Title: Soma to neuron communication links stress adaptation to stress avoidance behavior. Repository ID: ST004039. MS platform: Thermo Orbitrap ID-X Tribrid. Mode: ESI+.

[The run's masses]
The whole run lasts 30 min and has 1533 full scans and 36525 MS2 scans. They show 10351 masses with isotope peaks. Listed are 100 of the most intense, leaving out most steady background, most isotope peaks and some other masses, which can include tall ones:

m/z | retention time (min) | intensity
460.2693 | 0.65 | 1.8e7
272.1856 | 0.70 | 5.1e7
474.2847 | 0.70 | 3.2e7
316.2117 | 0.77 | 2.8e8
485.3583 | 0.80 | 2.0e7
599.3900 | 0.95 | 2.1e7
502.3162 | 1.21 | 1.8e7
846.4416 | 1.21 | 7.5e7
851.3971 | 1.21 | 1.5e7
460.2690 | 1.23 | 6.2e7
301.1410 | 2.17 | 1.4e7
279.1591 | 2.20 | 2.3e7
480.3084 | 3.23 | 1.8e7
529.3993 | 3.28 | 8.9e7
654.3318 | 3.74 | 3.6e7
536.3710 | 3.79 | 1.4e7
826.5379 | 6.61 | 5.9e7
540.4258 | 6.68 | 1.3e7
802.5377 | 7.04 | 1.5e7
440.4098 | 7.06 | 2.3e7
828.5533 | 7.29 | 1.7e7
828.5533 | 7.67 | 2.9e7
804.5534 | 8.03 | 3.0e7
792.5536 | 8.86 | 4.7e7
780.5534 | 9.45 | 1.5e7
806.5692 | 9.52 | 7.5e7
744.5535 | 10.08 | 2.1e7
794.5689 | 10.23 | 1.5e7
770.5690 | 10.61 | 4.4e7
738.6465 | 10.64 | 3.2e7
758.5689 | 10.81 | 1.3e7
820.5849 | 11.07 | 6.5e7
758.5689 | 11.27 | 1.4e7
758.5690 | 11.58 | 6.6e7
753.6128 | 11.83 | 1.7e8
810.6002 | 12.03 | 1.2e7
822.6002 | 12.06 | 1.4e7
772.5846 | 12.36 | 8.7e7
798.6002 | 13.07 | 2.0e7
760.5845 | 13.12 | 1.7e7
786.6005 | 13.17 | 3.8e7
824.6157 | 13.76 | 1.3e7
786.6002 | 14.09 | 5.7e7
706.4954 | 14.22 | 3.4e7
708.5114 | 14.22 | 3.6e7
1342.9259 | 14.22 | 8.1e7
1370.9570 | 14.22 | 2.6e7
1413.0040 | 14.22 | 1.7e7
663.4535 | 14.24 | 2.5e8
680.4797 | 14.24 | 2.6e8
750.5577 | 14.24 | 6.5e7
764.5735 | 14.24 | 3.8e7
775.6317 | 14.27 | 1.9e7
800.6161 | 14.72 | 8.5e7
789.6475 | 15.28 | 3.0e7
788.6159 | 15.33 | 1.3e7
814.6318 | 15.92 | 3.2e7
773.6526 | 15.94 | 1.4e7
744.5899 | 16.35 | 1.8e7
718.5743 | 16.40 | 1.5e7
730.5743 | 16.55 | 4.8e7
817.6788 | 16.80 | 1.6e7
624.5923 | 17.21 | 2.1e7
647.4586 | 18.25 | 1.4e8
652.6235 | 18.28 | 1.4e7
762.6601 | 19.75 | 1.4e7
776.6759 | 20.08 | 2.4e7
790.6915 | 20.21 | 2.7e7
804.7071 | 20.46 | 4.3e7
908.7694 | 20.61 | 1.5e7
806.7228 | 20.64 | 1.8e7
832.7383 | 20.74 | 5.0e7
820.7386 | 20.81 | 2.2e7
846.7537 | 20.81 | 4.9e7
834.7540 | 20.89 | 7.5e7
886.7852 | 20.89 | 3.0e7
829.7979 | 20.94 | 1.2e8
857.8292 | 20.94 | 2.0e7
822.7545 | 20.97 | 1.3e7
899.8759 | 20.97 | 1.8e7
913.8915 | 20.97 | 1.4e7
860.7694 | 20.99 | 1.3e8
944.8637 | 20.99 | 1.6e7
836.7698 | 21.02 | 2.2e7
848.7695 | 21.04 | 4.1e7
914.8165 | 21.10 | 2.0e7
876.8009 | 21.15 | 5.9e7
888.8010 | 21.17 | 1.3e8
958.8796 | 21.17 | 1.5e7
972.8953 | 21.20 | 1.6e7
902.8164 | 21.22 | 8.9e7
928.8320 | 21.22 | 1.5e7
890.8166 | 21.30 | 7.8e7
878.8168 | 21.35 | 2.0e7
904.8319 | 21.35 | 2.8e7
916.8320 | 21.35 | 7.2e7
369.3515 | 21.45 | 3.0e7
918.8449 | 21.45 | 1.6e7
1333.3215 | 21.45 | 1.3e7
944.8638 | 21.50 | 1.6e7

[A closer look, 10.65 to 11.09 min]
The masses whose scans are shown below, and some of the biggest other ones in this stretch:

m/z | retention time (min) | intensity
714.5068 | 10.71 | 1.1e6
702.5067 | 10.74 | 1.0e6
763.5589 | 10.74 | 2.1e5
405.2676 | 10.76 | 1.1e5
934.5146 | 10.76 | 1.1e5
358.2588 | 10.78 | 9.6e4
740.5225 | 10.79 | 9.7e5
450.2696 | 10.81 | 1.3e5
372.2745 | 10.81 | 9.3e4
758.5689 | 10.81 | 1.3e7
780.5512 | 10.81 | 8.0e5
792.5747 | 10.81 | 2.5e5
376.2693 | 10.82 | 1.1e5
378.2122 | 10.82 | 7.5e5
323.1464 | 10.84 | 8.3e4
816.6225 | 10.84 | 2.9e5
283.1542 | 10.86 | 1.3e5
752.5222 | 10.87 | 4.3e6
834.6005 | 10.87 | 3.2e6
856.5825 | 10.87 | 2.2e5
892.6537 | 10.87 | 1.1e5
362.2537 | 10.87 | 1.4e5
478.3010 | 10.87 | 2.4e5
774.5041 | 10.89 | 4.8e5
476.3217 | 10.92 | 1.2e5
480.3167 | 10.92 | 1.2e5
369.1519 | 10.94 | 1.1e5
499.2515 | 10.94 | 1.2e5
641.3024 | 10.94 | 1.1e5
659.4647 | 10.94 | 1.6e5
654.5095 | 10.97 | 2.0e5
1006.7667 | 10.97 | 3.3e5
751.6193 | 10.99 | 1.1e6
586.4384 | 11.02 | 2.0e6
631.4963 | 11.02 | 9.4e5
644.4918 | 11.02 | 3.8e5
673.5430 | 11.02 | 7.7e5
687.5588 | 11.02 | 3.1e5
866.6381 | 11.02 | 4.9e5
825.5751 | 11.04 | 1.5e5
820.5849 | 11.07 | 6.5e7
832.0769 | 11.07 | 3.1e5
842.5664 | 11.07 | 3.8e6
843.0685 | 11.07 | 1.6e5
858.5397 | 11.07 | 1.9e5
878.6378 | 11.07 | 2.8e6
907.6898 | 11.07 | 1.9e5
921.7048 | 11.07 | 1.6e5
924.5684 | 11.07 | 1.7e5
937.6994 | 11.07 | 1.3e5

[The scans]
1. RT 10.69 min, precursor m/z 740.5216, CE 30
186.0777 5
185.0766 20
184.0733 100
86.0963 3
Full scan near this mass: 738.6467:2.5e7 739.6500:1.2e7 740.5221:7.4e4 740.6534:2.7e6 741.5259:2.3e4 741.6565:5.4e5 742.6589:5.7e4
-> C41H75NO8P+; most likely C41H74NO8P as [M+H]+. No structure assigned. Likely class: Glycerophospholipids.
Peak assignments: 184.0733 C5H15NO4P+

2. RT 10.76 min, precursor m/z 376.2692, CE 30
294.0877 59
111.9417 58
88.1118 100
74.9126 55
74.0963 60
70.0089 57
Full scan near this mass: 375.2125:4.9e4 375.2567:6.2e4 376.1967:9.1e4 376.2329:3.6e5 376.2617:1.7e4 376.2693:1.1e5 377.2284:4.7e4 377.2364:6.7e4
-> Composition C19H38NO6+; not identified further. This scan alone may not settle the call. Some main peaks are unassigned, so the spectrum may be mixed. The spectrum may be mixed.

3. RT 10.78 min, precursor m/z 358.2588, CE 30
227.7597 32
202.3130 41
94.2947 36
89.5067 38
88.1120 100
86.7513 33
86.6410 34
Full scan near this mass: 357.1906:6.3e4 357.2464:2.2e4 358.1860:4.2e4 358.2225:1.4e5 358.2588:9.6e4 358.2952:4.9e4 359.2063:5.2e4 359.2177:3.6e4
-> Best ion formula, uncertain: C19H36NO5+. This ion alone may not settle the call. Some main peaks are unassigned, so the spectrum may be mixed. The spectrum may be mixed.

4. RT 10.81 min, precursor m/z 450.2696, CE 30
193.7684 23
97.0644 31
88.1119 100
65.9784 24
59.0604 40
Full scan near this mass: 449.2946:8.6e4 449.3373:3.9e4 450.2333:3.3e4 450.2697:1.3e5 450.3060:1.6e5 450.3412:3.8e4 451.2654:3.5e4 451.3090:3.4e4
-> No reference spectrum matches. No confident formula. Low-mass fragments fit 97.0644 C6H9O+, 88.1119 C5H14N+, 59.0604 C2H7N2+. The spectrum may be mixed.

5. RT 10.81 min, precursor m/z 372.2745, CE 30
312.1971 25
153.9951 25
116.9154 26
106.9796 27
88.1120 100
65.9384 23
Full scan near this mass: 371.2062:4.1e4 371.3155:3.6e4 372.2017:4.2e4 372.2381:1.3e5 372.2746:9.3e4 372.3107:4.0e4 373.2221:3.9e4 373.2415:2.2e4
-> Best ion formula, uncertain: C20H38NO5+. Some main peaks are unassigned, so the spectrum may be mixed. The spectrum may be mixed.

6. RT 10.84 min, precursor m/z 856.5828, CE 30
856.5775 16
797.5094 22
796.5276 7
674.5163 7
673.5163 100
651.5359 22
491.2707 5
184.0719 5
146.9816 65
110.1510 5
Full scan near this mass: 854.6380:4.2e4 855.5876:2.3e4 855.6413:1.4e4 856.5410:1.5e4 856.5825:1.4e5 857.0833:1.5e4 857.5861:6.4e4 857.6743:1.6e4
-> C48H84NNaO8P+; most likely C48H84NO8P as [M+Na]+. No structure assigned. Likely class: Glycerophospholipids.
Peak assignments: 856.5775 C48H84NNaO8P+ precursor | 797.5094 C45H75NaO8P+ (loss of C3H9N) | 146.9816 C2H5NaO4P+

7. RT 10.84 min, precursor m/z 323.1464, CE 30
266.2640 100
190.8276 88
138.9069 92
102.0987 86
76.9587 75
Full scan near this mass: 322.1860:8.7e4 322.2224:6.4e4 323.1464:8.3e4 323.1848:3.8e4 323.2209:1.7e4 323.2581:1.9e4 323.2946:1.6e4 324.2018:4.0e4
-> Best ion formula, uncertain: C15H24NaO6+. This ion alone may not settle the call. Some main peaks are unassigned, so the spectrum may be mixed. The spectrum may be mixed.

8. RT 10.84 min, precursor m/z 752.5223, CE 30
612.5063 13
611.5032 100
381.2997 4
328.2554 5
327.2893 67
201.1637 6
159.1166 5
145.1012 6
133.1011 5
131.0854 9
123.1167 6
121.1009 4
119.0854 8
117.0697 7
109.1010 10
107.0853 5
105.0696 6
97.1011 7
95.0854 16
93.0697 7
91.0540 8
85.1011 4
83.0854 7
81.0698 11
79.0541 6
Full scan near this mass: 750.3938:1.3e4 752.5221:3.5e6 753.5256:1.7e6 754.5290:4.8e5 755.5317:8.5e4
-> Level 3: PE 37:5 | C42H74NO8P | [M+H]+.
Peak assignments: 611.5032 C40H67O4+ | 381.2997 C23H41O4+ | 327.2893 C20H39O3+ | 201.1637 C15H21+ | 159.1166 C12H15+ | 145.1012 C11H13+ | 133.1011 C10H13+ | 131.0854 C10H11+ | 123.1167 C9H15+ | 121.1009 C9H13+ | 119.0854 C9H11+ | 117.0697 C9H9+ | 109.1010 C8H13+ | 107.0853 C8H11+ | 105.0696 C8H9+ | 97.1011 C7H13+ | 95.0854 C7H11+ | 93.0697 C7H9+ | 91.0540 C7H7+ | 83.0854 C6H11+ | 81.0698 C6H9+ | 79.0541 C6H7+

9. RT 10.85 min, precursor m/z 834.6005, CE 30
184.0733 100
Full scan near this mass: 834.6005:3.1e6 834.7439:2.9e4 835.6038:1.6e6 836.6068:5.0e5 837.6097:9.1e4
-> Elutes with scan 6, and the two masses fit one molecule, C48H84NO8P, as [M+Na]+ there and [M+H]+ here. The ion is then C48H85NO8P+.
Peak assignments: 184.0733 C5H15NO4P+

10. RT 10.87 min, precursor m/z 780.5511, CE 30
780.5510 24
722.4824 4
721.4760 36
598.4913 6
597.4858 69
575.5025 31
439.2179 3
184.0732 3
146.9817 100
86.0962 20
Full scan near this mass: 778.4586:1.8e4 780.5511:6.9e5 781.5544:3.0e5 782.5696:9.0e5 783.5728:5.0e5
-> C42H80NNaO8P+; most likely C42H80NO8P as [M+Na]+. No structure assigned. Likely class: Glycerophospholipids.
Peak assignments: 780.5510 C42H80NNaO8P+ precursor | 721.4760 C39H71NaO8P+ (loss of C3H9N) | 575.5025 C37H67O4+ | 146.9817 C2H5NaO4P+ | 86.0962 C5H12N+

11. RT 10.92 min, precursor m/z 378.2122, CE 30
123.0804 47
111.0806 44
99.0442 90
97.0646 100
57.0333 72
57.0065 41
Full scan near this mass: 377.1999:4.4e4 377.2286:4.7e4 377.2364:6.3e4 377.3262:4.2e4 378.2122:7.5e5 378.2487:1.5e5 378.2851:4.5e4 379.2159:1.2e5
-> C17H32NO8+; most likely C17H28O8 as [M+NH4]+. No structure assigned.
Possible structures for C17H28O8 [M+NH4]+ (probability): C(OCC(COCC1CO1)(COCC1CO1)COCC1CO1)C1CO1: 0.28 | CCC(=O)OCC(COC(=O)CC)(COC(=O)CC)COC(=O)CC: 0.05 | none of these: 0.67
Peak assignments: 123.0804 C8H11O+ | 111.0806 C7H11O+ | 99.0442 C5H7O2+ | 97.0646 C6H9O+ | 57.0333 C3H5O+

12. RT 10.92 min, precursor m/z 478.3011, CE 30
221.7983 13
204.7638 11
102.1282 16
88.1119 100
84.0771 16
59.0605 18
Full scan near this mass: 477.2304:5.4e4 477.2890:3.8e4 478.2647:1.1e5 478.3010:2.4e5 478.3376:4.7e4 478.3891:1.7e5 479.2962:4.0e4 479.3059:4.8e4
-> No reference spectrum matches. No confident formula. Low-mass fragments fit 88.1119 C5H14N+, 59.0605 C2H7N2+. The spectrum may be mixed.

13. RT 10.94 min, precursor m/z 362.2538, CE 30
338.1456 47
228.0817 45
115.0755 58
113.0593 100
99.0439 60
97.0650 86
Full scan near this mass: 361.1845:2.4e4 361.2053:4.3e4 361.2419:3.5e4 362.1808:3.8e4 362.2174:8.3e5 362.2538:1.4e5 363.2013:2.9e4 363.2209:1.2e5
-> Composition C18H36NO6+; not identified further.
Peak assignments: 115.0755 C6H11O2+ | 113.0593 C6H9O2+ | 99.0439 C5H7O2+ | 97.0650 C6H9O+

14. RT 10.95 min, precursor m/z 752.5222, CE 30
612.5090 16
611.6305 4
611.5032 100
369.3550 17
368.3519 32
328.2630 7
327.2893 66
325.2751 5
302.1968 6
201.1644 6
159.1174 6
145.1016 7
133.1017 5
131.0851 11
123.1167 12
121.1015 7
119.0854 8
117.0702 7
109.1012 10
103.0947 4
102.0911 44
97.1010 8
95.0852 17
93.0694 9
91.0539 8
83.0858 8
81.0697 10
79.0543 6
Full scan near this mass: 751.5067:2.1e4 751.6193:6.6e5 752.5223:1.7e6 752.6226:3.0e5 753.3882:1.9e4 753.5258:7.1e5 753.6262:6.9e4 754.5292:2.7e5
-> Fragments are those of a phosphatidylethanolamine. Mass fits PE 37:5, C42H74NO8P, as [M+H]+.
Peak assignments: 611.5032 C40H67O4+ | 368.3519 C23H46NO2+ | 328.2630 C22H34NO+ | 327.2893 C20H39O3+ | 201.1644 C15H21+ | 159.1174 C12H15+ | 145.1016 C11H13+ | 133.1017 C10H13+ | 131.0851 C10H11+ | 123.1167 C9H15+ | 121.1015 C9H13+ | 119.0854 C9H11+ | 117.0702 C9H9+ | 109.1012 C8H13+ | 102.0911 C5H12NO+ | 97.1010 C7H13+ | 95.0852 C7H11+ | 93.0694 C7H9+ | 91.0539 C7H7+ | 83.0858 C6H11+ | 81.0697 C6H9+ | 79.0543 C6H7+

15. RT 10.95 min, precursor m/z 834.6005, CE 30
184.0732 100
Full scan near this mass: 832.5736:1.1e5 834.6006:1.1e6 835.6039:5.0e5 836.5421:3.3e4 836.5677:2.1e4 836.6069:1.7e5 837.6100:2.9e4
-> Appears at about the same time as scan 6, and the two masses fit one molecule, C48H84NO8P, as [M+Na]+ there and [M+H]+ here. Lipid PC 40:6 (C48H84NO8P, [M+H]+); chains and positions are not fixed.
Peak assignments: 184.0732 C5H15NO4P+

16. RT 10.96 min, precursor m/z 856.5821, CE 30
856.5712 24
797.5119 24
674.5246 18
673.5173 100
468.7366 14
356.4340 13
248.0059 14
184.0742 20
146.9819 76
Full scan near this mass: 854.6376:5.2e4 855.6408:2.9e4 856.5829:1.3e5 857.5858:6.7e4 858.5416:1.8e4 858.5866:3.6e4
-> Appears at about the same time as scan 15, and together they fit one molecule, C48H84NO8P, as [M+H]+ there and [M+Na]+ here. So this ion is probably C48H84NNaO8P+.
Peak assignments: 856.5712 C48H84NNaO8P+ precursor | 146.9819 C2H5NaO4P+

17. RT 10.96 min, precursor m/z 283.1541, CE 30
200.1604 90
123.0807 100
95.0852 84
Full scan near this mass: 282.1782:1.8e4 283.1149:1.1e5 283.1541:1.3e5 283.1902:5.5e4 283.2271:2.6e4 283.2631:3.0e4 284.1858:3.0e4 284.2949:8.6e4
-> Composition C15H23O5+; not identified further.
Peak assignments: 123.0807 C8H11O+ | 95.0852 C7H11+

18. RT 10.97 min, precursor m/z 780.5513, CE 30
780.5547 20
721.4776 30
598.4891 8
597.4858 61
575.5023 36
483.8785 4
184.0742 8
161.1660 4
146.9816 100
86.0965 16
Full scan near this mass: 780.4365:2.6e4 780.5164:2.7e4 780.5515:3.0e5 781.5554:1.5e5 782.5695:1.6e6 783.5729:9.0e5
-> C42H80NNaO8P+; most likely C42H80NO8P as [M+Na]+. No structure assigned. Likely class: Glycerophospholipids.
Peak assignments: 780.5547 C42H80NNaO8P+ precursor | 721.4776 C39H71NaO8P+ (loss of C3H9N) | 575.5023 C37H67O4+ | 146.9816 C2H5NaO4P+ | 86.0965 C5H12N+

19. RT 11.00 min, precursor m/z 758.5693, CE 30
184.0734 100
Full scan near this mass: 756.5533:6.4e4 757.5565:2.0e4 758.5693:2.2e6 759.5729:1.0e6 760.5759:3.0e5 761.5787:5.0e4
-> Lipid PC 34:2 (C42H80NO8P, [M+H]+); chains and positions are not fixed.
Peak assignments: 184.0734 C5H15NO4P+

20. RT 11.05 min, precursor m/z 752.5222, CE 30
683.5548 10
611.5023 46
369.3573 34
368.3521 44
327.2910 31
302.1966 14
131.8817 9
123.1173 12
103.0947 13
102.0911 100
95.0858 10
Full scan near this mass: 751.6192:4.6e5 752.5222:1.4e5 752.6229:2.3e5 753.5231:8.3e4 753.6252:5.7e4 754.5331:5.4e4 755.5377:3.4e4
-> C42H75NO8P+; most likely C42H74NO8P as [M+H]+. No structure assigned. Likely class: Glycerophospholipids.
Peak assignments: 611.5023 C40H67O4+ | 368.3521 C23H46NO2+ | 327.2910 C23H37N+• | 302.1966 C15H28NO5+ | 123.1173 C9H15+ | 102.0911 C5H12NO+ | 95.0858 C7H11+

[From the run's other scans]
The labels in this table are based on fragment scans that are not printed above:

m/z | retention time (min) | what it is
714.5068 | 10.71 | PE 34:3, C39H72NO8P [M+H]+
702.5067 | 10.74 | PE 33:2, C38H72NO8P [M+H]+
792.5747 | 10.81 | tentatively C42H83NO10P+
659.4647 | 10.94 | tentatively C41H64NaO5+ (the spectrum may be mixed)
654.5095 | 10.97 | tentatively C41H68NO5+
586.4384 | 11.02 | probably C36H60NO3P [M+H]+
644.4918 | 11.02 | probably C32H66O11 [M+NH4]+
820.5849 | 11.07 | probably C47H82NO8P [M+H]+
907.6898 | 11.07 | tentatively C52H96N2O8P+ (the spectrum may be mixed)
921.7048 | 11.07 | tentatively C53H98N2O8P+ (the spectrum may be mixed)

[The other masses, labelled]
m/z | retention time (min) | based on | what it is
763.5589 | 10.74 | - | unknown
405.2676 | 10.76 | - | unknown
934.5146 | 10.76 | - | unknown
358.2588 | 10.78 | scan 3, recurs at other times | tentatively C19H36NO5+ (the spectrum may be mixed) (perhaps background, or a peak's tail)
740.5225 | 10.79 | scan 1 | probably C41H74NO8P [M+H]+
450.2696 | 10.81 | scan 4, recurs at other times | unknown (perhaps background, or a peak's tail)
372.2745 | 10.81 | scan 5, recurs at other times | tentatively C20H38NO5+ (the spectrum may be mixed) (perhaps background, or a peak's tail)
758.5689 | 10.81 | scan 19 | PC 34:2, C42H80NO8P [M+H]+
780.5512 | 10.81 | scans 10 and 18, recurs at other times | probably C42H80NO8P [M+Na]+ (perhaps background, or a peak's tail)
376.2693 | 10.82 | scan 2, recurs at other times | probably C19H38NO6+ (the spectrum may be mixed) (perhaps background, or a peak's tail)
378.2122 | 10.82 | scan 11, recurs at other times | probably C17H28O8 [M+NH4]+ (perhaps background, or a peak's tail)
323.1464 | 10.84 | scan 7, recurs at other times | tentatively C15H24NaO6+ (the spectrum may be mixed) (perhaps background, or a peak's tail)
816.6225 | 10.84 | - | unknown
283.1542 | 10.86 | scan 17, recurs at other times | C15H23O5+ (perhaps background, or a peak's tail)
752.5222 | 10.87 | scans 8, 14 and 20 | PE 37:5, C42H74NO8P [M+H]+
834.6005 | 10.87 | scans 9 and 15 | PC 40:6, C48H84NO8P [M+H]+
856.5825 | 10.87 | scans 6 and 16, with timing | probably [M+Na]+ of the molecule that gives 834.6005 (PC 40:6)
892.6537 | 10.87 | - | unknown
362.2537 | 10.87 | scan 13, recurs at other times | C18H36NO6+ (perhaps background, or a peak's tail)
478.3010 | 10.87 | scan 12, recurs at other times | unknown (perhaps background, or a peak's tail)
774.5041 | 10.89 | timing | probably [M+Na]+ of the molecule that gives 752.5222 (PE 37:5)
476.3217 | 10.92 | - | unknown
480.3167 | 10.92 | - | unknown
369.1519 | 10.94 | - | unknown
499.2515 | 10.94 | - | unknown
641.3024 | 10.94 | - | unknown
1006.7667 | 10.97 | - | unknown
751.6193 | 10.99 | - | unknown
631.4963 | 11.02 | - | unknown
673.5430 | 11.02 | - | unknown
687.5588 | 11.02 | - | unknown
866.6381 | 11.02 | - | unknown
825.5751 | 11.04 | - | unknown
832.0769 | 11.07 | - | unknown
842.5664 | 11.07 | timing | probably [M+Na]+ of the molecule that gives 820.5849 (C47H82NO8P)
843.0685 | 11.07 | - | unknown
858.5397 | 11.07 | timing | probably [M+K]+ of the molecule that gives 820.5849 (C47H82NO8P)
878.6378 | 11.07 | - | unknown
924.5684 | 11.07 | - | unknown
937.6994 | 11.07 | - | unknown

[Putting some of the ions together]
- At 10.87 min, 2 masses probably come from one molecule, PE 37:5 (C42H74NO8P): 752.5222 [M+H]+ and 774.5041 [M+Na]+.
- At 10.87 min, 2 masses probably come from one molecule, PC 40:6 (C48H84NO8P): 834.6005 [M+H]+ and 856.5825 [M+Na]+.
- At 11.07 min, 3 masses probably come from one molecule, C47H82NO8P: 820.5849 [M+H]+, 842.5664 [M+Na]+ and 858.5397 [M+K]+.